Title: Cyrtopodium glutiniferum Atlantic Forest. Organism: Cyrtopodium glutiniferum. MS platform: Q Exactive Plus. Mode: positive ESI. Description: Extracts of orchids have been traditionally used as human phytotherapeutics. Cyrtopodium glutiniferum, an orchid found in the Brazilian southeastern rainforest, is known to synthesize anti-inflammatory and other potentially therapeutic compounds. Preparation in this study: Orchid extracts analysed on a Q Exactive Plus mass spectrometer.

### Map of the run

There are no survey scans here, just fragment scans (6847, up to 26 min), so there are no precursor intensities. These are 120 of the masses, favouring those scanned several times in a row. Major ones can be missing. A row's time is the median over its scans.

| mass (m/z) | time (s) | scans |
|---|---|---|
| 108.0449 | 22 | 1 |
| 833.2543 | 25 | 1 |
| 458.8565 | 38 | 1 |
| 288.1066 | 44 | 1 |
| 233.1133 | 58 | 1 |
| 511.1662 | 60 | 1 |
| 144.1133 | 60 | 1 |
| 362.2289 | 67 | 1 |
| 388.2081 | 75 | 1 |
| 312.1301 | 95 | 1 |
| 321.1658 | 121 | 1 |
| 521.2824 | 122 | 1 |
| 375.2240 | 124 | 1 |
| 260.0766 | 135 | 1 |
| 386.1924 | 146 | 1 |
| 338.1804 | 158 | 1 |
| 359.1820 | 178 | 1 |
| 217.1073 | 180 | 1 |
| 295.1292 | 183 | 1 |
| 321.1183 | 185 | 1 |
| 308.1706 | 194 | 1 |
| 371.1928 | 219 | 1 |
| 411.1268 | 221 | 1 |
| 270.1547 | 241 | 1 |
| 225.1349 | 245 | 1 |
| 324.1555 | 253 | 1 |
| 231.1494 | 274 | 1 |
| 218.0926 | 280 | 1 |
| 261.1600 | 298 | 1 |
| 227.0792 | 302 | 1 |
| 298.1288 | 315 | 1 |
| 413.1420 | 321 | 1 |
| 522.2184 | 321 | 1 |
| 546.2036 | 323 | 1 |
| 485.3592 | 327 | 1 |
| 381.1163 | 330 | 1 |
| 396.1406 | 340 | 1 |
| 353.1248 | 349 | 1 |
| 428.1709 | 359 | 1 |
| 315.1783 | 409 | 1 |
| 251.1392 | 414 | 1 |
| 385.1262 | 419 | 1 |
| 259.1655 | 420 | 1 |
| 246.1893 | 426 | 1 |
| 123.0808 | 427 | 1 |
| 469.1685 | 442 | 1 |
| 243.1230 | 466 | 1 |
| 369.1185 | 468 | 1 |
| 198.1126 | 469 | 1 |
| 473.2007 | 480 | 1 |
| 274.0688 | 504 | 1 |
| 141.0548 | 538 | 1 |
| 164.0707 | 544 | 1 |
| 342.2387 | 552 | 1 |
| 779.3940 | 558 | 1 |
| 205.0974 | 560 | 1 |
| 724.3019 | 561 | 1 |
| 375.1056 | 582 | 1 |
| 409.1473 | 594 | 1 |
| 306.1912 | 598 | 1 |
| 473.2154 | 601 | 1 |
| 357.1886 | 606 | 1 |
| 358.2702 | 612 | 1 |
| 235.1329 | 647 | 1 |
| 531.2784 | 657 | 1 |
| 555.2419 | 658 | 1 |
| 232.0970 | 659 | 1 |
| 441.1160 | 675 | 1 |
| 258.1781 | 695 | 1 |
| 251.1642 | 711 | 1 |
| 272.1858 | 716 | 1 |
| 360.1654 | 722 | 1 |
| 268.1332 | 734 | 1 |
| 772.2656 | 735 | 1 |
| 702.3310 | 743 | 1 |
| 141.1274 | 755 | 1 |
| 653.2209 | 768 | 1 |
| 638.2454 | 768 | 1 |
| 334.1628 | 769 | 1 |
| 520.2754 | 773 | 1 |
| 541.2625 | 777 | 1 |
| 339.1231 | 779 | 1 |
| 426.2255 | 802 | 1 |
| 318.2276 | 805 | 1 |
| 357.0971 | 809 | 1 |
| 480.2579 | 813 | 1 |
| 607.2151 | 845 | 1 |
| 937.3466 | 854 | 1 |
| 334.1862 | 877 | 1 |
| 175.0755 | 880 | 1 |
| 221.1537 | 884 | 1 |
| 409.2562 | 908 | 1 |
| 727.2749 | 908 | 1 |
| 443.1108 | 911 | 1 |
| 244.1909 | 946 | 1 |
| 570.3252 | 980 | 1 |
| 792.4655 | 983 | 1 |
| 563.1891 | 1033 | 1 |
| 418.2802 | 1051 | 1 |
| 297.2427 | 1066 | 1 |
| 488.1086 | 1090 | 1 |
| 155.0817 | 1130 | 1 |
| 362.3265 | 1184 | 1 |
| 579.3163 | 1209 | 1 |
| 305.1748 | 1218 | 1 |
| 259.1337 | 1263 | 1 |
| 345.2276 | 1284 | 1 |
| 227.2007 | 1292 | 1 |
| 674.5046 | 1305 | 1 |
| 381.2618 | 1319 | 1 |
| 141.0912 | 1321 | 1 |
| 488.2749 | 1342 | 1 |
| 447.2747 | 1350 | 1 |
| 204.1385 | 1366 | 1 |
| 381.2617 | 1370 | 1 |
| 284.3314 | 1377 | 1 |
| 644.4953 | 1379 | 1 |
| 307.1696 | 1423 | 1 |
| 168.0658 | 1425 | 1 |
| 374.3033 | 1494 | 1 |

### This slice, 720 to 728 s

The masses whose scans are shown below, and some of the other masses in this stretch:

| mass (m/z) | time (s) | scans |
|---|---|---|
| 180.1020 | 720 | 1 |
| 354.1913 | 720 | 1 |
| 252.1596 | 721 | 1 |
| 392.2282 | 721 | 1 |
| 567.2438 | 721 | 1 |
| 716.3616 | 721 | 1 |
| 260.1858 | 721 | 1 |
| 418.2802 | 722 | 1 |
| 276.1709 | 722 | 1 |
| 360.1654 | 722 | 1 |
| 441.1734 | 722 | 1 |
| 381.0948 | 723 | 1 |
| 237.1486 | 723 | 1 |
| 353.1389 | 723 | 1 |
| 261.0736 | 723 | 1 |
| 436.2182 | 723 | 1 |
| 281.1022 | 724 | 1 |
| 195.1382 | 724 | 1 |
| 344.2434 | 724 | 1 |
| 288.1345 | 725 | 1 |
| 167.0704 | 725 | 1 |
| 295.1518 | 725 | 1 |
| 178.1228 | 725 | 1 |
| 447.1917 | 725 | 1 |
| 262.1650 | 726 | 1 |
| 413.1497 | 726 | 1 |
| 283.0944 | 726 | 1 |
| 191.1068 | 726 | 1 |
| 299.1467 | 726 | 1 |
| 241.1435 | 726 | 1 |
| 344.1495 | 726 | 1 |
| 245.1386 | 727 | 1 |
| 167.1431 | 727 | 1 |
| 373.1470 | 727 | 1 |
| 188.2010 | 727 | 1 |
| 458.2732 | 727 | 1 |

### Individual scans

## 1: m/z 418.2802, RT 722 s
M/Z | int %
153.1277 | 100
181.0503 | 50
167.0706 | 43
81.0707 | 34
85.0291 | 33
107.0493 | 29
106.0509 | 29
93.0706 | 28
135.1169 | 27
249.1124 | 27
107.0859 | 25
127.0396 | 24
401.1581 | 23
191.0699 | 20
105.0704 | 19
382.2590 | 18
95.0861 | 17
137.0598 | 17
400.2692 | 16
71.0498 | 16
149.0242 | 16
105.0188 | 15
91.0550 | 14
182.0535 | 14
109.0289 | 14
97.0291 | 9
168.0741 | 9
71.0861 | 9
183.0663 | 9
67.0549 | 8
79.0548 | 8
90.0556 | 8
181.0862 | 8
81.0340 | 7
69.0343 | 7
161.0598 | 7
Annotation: Ion formula probably C21H40NO7+.
Peaks:
- 183.0663 C9H11O4+
- 181.0862 C10H13O3+
- 181.0503 C9H9O4+
- 167.0706 C9H11O3+
- 161.0598 C10H9O2+
- 153.1277 C10H17O+
- 149.0242 C8H5O3+
- 137.0598 C8H9O2+
- 135.1169 C10H15+
- 127.0396 C6H7O3+
- 109.0289 C6H5O2+
- 107.0859 C8H11+
- 107.0493 C7H7O+
- 106.0509 C3H8NO3+
- 105.0704 C8H9+
- 105.0188 C3H5O4+
- 97.0291 C5H5O2+
- 95.0861 C7H11+
- 93.0706 C7H9+
- 91.0550 C7H7+
- 90.0556 C3H8NO2+
- 85.0291 C4H5O2+
- 81.0707 C6H9+
- 81.0340 C5H5O+
- 79.0548 C6H7+
- 71.0861 C5H11+
- 71.0498 C4H7O+
- 69.0343 C4H5O+
- 67.0549 C5H7+

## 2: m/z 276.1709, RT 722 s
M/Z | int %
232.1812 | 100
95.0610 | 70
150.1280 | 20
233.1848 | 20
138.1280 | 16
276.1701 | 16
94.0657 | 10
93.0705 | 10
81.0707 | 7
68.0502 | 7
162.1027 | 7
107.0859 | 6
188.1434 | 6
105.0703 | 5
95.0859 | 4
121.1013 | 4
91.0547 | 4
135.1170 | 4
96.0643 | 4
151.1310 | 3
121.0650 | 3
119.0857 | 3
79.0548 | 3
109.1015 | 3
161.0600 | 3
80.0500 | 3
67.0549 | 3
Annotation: Composition C15H22N3O2+; not identified further.
Chance of each structure for C15H21N3O2 [M+H]+:
- 0.12 CCCCCc1cccn1C(Cc1cnc[nH]1)C(=O)O (in silico)
- 0.88 none of these
Peaks:
- 276.1701 C15H22N3O2+ (precursor)
- 232.1812 C14H22N3+ (loss of CO2)
- 188.1434 C13H18N+ (loss of C2H4N2O2)
- 162.1027 C9H12N3+ (loss of C6H10O2)
- 150.1280 C10H16N+ (loss of C5H6N2O2)
- 138.1280 C9H16N+ (loss of C6H6N2O2)
- 121.1013 C9H13+ (loss of C6H9N3O2)
- 107.0859 C8H11+ (loss of C7H11N3O2)
- 105.0703 C8H9+ (loss of C7H13N3O2)
- 95.0859 C7H11+ (loss of C8H11N3O2)
- 95.0610 C5H7N2+ (loss of C10H15NO2)
- 94.0657 C6H8N+ (loss of C9H14N2O2)
- 93.0705 C7H9+ (loss of C8H13N3O2)
- 91.0547 C7H7+ (loss of C8H15N3O2)
- 81.0707 C6H9+ (loss of C9H13N3O2)
- 68.0502 C4H6N+

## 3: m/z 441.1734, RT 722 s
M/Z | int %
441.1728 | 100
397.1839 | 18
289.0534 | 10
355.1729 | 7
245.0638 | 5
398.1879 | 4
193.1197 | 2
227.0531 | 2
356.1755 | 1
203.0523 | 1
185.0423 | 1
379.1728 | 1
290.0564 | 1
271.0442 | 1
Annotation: Ion C19H30NaO10+, likely [M+Na]+ of C19H30O10; structure open.
Peaks:
- 441.1728 C19H30NaO10+ (precursor)
- 397.1839 C18H30NaO8+ (loss of CO2)
- 289.0534 C9H14NaO9+ (loss of C10H16O)
- 245.0638 C8H14NaO7+ (loss of C11H16O3)
- 227.0531 C8H12NaO6+
- 185.0423 C6H10NaO5+

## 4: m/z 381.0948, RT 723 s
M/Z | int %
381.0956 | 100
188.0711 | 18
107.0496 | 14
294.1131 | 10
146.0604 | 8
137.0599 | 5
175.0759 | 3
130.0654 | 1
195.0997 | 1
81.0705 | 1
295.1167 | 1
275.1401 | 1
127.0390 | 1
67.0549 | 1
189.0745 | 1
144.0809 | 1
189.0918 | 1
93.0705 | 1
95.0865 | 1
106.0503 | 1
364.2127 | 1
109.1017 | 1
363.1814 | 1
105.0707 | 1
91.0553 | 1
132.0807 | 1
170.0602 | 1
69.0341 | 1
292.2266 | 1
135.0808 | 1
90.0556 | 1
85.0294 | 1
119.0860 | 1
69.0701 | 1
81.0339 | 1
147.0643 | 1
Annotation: Composition C16H22KO8+; not identified further. This ion alone may not settle the call.

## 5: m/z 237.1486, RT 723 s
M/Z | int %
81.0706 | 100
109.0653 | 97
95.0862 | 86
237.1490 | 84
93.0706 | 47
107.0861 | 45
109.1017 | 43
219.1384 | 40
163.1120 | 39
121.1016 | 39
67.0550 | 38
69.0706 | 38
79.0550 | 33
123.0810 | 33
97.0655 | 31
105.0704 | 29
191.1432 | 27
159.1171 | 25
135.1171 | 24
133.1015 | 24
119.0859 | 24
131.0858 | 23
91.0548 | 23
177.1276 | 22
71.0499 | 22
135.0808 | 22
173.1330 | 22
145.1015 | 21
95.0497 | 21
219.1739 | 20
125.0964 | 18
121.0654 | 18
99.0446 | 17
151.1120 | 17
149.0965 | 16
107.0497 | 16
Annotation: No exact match. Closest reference: FA 18:2;O3 ([M+H-2H2O]+ 293.2111), shifted by -56.0626 (-C4H8). That gives C14H21O3+. The scaffold is a hypothesis.
Peaks:
- 237.1490 C14H21O3+ (precursor)
- 219.1384 C14H19O2+ (loss of H2O)
- 191.1432 C13H19O+ (loss of CH2O2)
- 173.1330 C13H17+ (loss of CH2O2 + H2O)
- 163.1120 C11H15O+ (loss of C3H6O2)
- 159.1171 C12H15+ (loss of C2H6O3)
- 151.1120 C10H15O+ (loss of C4H6O2)
- 149.0965 C10H13O+ (loss of C4H8O2)
- 145.1015 C11H13+ (loss of C3H8O3)
- 135.1171 C10H15+ (loss of C4H6O3)
- 135.0808 C9H11O+ (loss of C5H10O2)
- 133.1015 C10H13+ (loss of C4H8O3)
- 131.0858 C10H11+ (loss of C4H10O3)
- 125.0964 C8H13O+ (loss of C6H8O2)
- 123.0810 C8H11O+ (loss of C6H10O2)
- 121.1016 C9H13+ (loss of C5H8O3)
- 121.0654 C8H9O+ (loss of C6H12O2)
- 119.0859 C9H11+ (loss of C5H10O3)
- 109.1017 C8H13+ (loss of C6H8O3)
- 109.0653 C7H9O+ (loss of C7H12O2)
- 107.0861 C8H11+ (loss of C6H10O3)
- 107.0497 C7H7O+ (loss of C7H14O2)
- 105.0704 C8H9+ (loss of C6H12O3)
- 97.0655 C6H9O+ (loss of C8H12O2)
- 95.0862 C7H11+ (loss of C7H10O3)
- 95.0497 C6H7O+ (loss of C8H14O2)
- 93.0706 C7H9+ (loss of C7H12O3)
- 91.0548 C7H7+ (loss of C7H14O3)
- 81.0706 C6H9+ (loss of C8H12O3)
- 79.0550 C6H7+ (loss of C8H14O3)
- 69.0706 C5H9+ (loss of C9H12O3)
- 67.0550 C5H7+ (loss of C9H14O3)

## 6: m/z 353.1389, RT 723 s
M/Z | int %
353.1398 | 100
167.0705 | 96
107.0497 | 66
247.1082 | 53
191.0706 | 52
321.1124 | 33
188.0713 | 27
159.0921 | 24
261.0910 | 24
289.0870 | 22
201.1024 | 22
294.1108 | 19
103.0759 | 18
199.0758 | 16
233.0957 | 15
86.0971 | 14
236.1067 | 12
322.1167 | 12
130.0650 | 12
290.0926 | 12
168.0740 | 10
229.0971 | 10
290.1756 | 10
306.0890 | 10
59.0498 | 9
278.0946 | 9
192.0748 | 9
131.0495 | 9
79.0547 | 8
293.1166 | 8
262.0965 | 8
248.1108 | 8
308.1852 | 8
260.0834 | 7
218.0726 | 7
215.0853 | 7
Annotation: Low-mass fragments fit 159.0921 C10H11N2+, 131.0495 C9H7O+, 107.0497 C7H7O+, 103.0759 C5H11O2+, 86.0971 C5H12N+, 79.0547 C6H7+, 59.0498 C3H7O+. Often a marker: 159.0921 (tryptophan immonium), 86.0971 (leucine or isoleucine immonium); isomers are possible.

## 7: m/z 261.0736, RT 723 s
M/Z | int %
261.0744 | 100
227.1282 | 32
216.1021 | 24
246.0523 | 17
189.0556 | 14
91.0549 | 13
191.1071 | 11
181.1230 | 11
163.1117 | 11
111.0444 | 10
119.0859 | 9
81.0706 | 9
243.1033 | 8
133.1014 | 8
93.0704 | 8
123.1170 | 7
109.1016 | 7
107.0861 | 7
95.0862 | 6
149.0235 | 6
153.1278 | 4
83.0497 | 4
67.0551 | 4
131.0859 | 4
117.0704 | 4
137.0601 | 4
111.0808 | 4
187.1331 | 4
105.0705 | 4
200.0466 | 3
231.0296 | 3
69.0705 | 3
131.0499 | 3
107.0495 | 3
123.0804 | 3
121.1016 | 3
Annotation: Ion formula probably C12H14NaO5+. This scan alone may not settle the call.

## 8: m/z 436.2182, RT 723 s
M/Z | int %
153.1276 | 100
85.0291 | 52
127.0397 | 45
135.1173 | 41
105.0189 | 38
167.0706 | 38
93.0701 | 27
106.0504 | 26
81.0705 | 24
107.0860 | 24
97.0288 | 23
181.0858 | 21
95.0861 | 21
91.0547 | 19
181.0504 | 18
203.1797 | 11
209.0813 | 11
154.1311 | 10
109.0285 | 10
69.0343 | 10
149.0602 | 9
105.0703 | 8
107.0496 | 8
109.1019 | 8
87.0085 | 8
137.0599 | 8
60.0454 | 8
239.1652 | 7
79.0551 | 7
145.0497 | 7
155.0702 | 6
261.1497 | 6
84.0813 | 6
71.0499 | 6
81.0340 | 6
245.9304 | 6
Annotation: Appears at about the same time as scan 3, and together they fit one molecule, C19H30O10, as [M+Na]+ there and [M+NH4]+ here. So this ion is probably C19H34NO10+.
Peaks:
- 261.1497 C16H21O3+
- 239.1652 C14H23O3+ (loss of C5H11NO7)
- 209.0813 C11H13O4+
- 203.1797 C15H23+
- 181.0858 C10H13O3+
- 181.0504 C9H9O4+
- 167.0706 C9H11O3+
- 155.0702 C8H11O3+
- 153.1276 C10H17O+
- 149.0602 C9H9O2+
- 145.0497 C6H9O4+
- 137.0599 C8H9O2+
- 135.1173 C10H15+
- 127.0397 C6H7O3+
- 109.1019 C8H13+
- 109.0285 C6H5O2+
- 107.0860 C8H11+
- 107.0496 C7H7O+
- 105.0703 C8H9+
- 105.0189 C3H5O4+
- 97.0288 C5H5O2+
- 95.0861 C7H11+
- 93.0701 C7H9+
- 91.0547 C7H7+
- 87.0085 C3H3O3+
- 85.0291 C4H5O2+
- 81.0705 C6H9+
- 81.0340 C5H5O+
- 79.0551 C6H7+
- 71.0499 C4H7O+
- 69.0343 C4H5O+

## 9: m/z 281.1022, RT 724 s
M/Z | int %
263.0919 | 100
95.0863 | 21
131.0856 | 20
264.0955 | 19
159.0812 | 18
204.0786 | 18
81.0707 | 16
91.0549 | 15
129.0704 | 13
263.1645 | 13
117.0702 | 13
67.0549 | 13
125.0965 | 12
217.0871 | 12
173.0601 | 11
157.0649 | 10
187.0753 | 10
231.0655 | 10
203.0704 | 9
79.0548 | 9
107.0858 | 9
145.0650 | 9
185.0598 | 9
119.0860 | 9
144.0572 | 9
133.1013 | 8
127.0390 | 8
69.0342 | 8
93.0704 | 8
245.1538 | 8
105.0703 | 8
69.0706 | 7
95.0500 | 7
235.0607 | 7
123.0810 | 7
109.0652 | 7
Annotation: Ion C14H17O6+, likely [M+H]+ of C14H16O6; structure open.
Chance of each structure for C14H16O6 [M+H]+:
- 0.07 Zhepeiresinol, COc1cc(C2OCC3C(=O)OCC32)cc(OC)c1O
- 0.04 CC12OC3(C)C4C(=O)OC1C1(C)OC4(C)C3C(=O)OC21
- 0.89 none of these
Peaks:
- 263.0919 C14H15O5+ (loss of H2O)
- 235.0607 C12H11O5+ (loss of C2H6O)
- 231.0655 C13H11O4+
- 217.0871 C13H13O3+ (loss of CH2O2 + H2O)
- 204.0786 C12H12O3+•
- 203.0704 C12H11O3+ (loss of C2H6O3)
- 187.0753 C12H11O2+ (loss of C2H6O4)
- 185.0598 C12H9O2+
- 173.0601 C11H9O2+ (loss of C3H8O4)
- 159.0812 C11H11O+ (loss of C3H6O5)
- 157.0649 C11H9O+ (loss of C3H8O5)
- 145.0650 C10H9O+ (loss of C4H8O5)
- 133.1013 C10H13+ (loss of C4H4O6)
- 131.0856 C10H11+ (loss of C4H6O6)
- 129.0704 C10H9+ (loss of C4H8O6)
- 127.0390 C6H7O3+ (loss of C8H10O3)
- 125.0965 C8H13O+ (loss of C6H4O5)
- 123.0810 C8H11O+ (loss of C6H6O5)
- 119.0860 C9H11+ (loss of C5H6O6)
- 117.0702 C9H9+ (loss of C5H8O6)
- 109.0652 C7H9O+ (loss of C7H8O5)
- 107.0858 C8H11+ (loss of C6H6O6)
- 105.0703 C8H9+ (loss of C6H8O6)
- 95.0863 C7H11+ (loss of C7H6O6)
- 95.0500 C6H7O+ (loss of C8H10O5)
- 93.0704 C7H9+ (loss of C7H8O6)
- 91.0549 C7H7+ (loss of C7H10O6)
- 81.0707 C6H9+
- 79.0548 C6H7+
- 69.0706 C5H9+
- 69.0342 C4H5O+
- 67.0549 C5H7+

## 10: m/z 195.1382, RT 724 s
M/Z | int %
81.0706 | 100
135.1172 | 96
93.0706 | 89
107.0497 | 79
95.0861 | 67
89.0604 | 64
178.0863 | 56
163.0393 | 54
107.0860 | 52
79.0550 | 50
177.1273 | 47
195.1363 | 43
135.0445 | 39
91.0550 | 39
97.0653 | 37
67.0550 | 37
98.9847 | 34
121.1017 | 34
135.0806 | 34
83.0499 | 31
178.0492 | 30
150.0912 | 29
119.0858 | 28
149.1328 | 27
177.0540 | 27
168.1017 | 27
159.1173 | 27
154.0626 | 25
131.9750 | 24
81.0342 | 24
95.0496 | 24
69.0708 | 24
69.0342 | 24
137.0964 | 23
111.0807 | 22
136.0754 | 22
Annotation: Composition C12H19O2+; not identified further.
Peaks:
- 177.1273 C12H17O+ (loss of H2O)
- 159.1173 C12H15+ (loss of 2 H2O)
- 149.1328 C11H17+ (loss of CH2O2)
- 137.0964 C9H13O+ (loss of C3H6O)
- 135.1172 C10H15+ (loss of C2H4O2)
- 135.0806 C9H11O+ (loss of C3H8O)
- 121.1017 C9H13+ (loss of C3H6O2)
- 119.0858 C9H11+ (loss of C3H8O2)
- 111.0807 C7H11O+ (loss of C5H8O)
- 107.0860 C8H11+ (loss of C4H8O2)
- 107.0497 C7H7O+ (loss of C5H12O)
- 97.0653 C6H9O+ (loss of C6H10O)
- 95.0861 C7H11+ (loss of C5H8O2)
- 95.0496 C6H7O+ (loss of C6H12O)
- 93.0706 C7H9+ (loss of C5H10O2)
- 91.0550 C7H7+ (loss of C5H12O2)
- 83.0499 C5H7O+ (loss of C7H12O)
- 81.0706 C6H9+ (loss of C6H10O2)
- 81.0342 C5H5O+ (loss of C7H14O)
- 79.0550 C6H7+ (loss of C6H12O2)
- 69.0708 C5H9+ (loss of C7H10O2)
- 69.0342 C4H5O+ (loss of C8H14O)
- 67.0550 C5H7+ (loss of C7H12O2)

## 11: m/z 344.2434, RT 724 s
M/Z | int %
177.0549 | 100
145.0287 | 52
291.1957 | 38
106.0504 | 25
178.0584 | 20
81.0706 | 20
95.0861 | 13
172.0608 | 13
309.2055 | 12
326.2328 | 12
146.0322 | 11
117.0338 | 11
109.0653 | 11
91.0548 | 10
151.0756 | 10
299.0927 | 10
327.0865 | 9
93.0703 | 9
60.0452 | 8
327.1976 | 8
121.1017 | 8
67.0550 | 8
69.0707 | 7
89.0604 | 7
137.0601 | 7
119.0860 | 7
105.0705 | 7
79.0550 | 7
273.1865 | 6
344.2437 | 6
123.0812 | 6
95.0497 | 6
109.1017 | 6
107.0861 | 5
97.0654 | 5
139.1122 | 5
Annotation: Ion formula probably C18H34NO5+.
Peaks:
- 344.2437 C18H34NO5+ (precursor)
- 273.1865 C18H25O2+
- 177.0549 C10H9O3+
- 172.0608 C7H10NO4+ (loss of C11H24O)
- 151.0756 C9H11O2+
- 145.0287 C9H5O2+
- 139.1122 C9H15O+
- 137.0601 C8H9O2+
- 123.0812 C8H11O+
- 121.1017 C9H13+
- 119.0860 C9H11+
- 117.0338 C8H5O+
- 109.1017 C8H13+
- 109.0653 C7H9O+
- 107.0861 C8H11+
- 105.0705 C8H9+
- 97.0654 C6H9O+
- 95.0861 C7H11+
- 95.0497 C6H7O+
- 93.0703 C7H9+
- 91.0548 C7H7+
- 81.0706 C6H9+
- 79.0550 C6H7+
- 69.0707 C5H9+
- 67.0550 C5H7+

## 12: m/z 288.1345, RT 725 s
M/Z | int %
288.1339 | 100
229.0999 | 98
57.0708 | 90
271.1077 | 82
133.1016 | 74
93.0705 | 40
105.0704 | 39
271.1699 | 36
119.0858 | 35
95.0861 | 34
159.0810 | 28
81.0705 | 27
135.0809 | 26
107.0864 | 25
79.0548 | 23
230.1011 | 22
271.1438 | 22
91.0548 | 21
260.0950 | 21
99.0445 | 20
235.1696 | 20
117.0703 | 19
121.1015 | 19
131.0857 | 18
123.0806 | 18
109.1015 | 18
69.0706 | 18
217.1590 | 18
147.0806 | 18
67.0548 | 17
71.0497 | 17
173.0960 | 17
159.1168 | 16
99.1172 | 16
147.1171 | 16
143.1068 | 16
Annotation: Precursor loses NH3 to 271.1077. Low-mass fragments fit 147.1171 C11H15+, 147.0806 C10H11O+, 143.1068 C8H15O2+, 135.0809 C9H11O+, 133.1016 C10H13+, 131.0857 C10H11+, 123.0806 C8H11O+, 121.1015 C9H13+, 119.0858 C9H11+, 117.0703 C9H9+, 109.1015 C8H13+, 107.0864 C8H11+, 105.0704 C8H9+, 99.1172 C7H15+, 99.0445 C5H7O2+, 95.0861 C7H11+, 93.0705 C7H9+, 91.0548 C7H7+, 81.0705 C6H9+, 79.0548 C6H7+, 71.0497 C4H7O+, 69.0706 C5H9+, 67.0548 C5H7+. Often a marker: 91.0548 (benzyl or tropylium); isomers are possible.

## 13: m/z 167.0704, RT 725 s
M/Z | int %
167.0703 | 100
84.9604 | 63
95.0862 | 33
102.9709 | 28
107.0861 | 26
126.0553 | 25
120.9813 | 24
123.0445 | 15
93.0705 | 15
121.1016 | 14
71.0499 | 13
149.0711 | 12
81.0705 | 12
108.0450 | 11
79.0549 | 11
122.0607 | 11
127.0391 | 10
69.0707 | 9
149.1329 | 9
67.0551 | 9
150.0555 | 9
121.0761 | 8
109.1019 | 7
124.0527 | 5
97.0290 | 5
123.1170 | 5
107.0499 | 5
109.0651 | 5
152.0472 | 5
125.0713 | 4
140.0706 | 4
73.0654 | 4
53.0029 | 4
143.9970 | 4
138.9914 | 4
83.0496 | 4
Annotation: Ion formula probably C9H11O3+. Possibly formed in the source.

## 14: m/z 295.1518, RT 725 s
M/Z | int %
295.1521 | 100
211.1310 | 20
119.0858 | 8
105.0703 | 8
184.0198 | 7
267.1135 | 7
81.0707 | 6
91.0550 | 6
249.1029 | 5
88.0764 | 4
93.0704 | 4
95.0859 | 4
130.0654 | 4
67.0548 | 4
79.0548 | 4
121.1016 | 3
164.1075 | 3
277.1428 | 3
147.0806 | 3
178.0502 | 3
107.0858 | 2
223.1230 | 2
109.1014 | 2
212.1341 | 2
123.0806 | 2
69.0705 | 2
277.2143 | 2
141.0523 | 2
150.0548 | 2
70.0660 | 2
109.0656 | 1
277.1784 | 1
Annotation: Ion C14H24NaO5+, likely [M+Na]+ of C14H24O5; structure open.
Peaks:
- 295.1521 C14H24NaO5+ (precursor)
- 277.1428 C14H22NaO4+ (loss of H2O)
- 211.1310 C10H20NaO3+ (loss of C4H4O2)
- 147.0806 C10H11O+
- 141.0523 C5H10NaO3+ (loss of C9H14O2)
- 123.0806 C8H11O+ (loss of C6H13NaO4)
- 121.1016 C9H13+ (loss of C5H11NaO5)
- 119.0858 C9H11+
- 109.1014 C8H13+ (loss of C6H11NaO5)
- 109.0656 C7H9O+ (loss of C7H15NaO4)
- 107.0858 C8H11+ (loss of C6H13NaO5)
- 105.0703 C8H9+
- 95.0859 C7H11+
- 93.0704 C7H9+
- 91.0550 C7H7+
- 81.0707 C6H9+
- 79.0548 C6H7+
- 69.0705 C5H9+
- 67.0548 C5H7+

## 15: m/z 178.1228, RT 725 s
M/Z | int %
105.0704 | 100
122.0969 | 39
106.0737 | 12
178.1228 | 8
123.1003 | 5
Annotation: [M+H]+ of C11H15NO, probably N-Phenethylpropionamide, CCC(=O)NCCc1ccccc1.
Chance of each structure for C11H15NO [M+H]+:
- 0.76 N-Phenethylpropionamide, CCC(=O)NCCc1ccccc1
- 0.24 none of these
Peaks:
- 178.1228 C11H16NO+ (precursor)
- 122.0969 C8H12N+ (loss of C3H4O)
- 105.0704 C8H9+ (loss of C3H7NO)

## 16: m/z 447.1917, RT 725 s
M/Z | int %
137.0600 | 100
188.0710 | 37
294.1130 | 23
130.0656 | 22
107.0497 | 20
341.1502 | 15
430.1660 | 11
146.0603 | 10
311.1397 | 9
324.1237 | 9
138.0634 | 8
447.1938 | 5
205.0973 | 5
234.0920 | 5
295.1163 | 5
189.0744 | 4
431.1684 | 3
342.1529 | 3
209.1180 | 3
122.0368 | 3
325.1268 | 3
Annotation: Ion C26H27N2O5+, likely [M+H]+ of C26H26N2O5; structure open.
Peaks:
- 447.1938 C26H27N2O5+ (precursor)
- 430.1660 C26H24NO5+ (loss of NH3)
- 341.1502 C19H21N2O4+ (loss of C7H6O)
- 324.1237 C19H18NO4+ (loss of C7H9NO)
- 311.1397 C18H19N2O3+ (loss of C8H8O2)
- 294.1130 C18H16NO3+ (loss of C8H11NO2)
- 234.0920 C16H12NO+
- 205.0973 C11H13N2O2+
- 188.0710 C11H10NO2+
- 146.0603 C9H8NO+
- 137.0600 C8H9O2+
- 130.0656 C9H8N+
- 107.0497 C7H7O+

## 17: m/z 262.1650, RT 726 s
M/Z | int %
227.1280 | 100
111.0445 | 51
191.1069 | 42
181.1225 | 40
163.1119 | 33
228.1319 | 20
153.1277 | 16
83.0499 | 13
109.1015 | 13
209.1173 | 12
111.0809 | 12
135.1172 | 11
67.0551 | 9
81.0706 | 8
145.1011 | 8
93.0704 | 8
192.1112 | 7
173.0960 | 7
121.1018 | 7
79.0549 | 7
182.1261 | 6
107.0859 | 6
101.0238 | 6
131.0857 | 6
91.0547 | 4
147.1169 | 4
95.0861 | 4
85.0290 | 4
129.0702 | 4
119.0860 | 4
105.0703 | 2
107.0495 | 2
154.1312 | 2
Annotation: Ion C12H24NO5+, likely [M+NH4]+ of C12H20O5; structure open.
Peaks:
- 227.1280 C12H19O4+ (loss of H2O + NH3)
- 209.1173 C12H17O3+ (loss of 2 H2O + NH3)
- 191.1069 C12H15O2+
- 181.1225 C11H17O2+
- 173.0960 C12H13O+
- 163.1119 C11H15O+
- 153.1277 C10H17O+ (loss of C2H7NO4)
- 147.1169 C11H15+
- 145.1011 C11H13+
- 135.1172 C10H15+
- 131.0857 C10H11+
- 121.1018 C9H13+
- 111.0809 C7H11O+ (loss of C5H13NO4)
- 111.0445 C6H7O2+
- 109.1015 C8H13+ (loss of C4H11NO5)
- 107.0859 C8H11+
- 101.0238 C4H5O3+ (loss of C8H19NO2)
- 95.0861 C7H11+ (loss of C5H13NO5)
- 93.0704 C7H9+
- 91.0547 C7H7+
- 83.0499 C5H7O+ (loss of C7H17NO4)
- 81.0706 C6H9+ (loss of C6H15NO5)
- 79.0549 C6H7+
- 67.0551 C5H7+ (loss of C7H17NO5)

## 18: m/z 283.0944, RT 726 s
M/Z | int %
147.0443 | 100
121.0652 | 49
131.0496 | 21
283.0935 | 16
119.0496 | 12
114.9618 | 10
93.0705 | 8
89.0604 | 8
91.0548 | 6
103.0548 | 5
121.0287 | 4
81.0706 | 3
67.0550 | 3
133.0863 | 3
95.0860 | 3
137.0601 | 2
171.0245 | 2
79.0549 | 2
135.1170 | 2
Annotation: Appears at about the same time as scan 17, and together they fit one molecule, C12H20O5, as [M+NH4]+ there and [M+K]+ here. The ion is then C12H20KO5+.
Peaks:
- 283.0935 C12H20KO5+ (precursor)
- 147.0443 C9H7O2+
- 131.0496 C9H7O+
- 121.0652 C8H9O+
- 119.0496 C8H7O+
- 103.0548 C8H7+
- 93.0705 C7H9+ (loss of C5H11KO5)
- 91.0548 C7H7+
- 89.0604 C4H9O2+ (loss of C8H11KO3)

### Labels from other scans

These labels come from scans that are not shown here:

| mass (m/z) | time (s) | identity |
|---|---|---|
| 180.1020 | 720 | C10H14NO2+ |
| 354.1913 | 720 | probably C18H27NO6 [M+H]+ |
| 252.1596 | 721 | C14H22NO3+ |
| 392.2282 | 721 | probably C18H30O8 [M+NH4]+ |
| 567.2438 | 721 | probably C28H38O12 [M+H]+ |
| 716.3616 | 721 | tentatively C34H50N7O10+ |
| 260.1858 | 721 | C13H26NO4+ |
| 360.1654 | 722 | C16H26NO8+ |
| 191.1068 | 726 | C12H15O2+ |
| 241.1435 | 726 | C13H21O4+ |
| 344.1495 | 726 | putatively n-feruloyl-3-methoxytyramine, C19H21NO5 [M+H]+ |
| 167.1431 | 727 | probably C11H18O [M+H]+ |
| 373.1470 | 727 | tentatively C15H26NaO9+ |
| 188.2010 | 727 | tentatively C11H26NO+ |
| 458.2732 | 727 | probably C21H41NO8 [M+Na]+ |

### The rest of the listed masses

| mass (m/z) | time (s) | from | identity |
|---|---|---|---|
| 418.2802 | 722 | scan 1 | tentatively C21H40NO7+ |
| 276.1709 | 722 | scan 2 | C15H22N3O2+ |
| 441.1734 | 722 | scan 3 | probably C19H30O10 [M+Na]+ |
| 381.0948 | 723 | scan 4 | probably C16H22KO8+ |
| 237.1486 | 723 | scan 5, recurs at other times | C14H21O3+ (perhaps background, or a peak's tail) |
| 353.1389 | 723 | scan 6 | no label |
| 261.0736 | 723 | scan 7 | tentatively C12H14NaO5+ |
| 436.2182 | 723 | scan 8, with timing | probably [M+NH4]+ of the molecule that gives 441.1734 (C19H30O10) |
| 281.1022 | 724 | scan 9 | probably C14H16O6 [M+H]+ |
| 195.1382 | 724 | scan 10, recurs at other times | C12H19O2+ (perhaps background, or a peak's tail) |
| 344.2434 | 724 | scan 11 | tentatively C18H34NO5+ |
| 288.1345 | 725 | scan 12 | no label |
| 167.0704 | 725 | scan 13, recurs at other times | tentatively C9H11O3+ (perhaps background, or a peak's tail) |
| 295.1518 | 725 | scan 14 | probably C14H24O5 [M+Na]+ |
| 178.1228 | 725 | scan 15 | likely N-Phenethylpropionamide, C11H15NO [M+H]+ |
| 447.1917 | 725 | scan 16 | probably C26H26N2O5 [M+H]+ |
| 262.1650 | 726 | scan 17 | probably C12H20O5 [M+NH4]+ |
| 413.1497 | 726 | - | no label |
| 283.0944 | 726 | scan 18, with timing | probably [M+K]+ of the molecule that gives 262.1650 (C12H20O5) |
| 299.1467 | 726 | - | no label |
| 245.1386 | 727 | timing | probably [M+H]+ of the molecule that gives 262.1650 (C12H20O5) |

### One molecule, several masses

- At 722 s, 2 masses probably come from one molecule, C19H30O10: 441.1734 [M+Na]+ and 436.2182 [M+NH4]+.
- At 726 s, 3 masses probably come from one molecule, C12H20O5: 262.1650 [M+NH4]+, 245.1386 [M+H]+ and 283.0944 [M+K]+.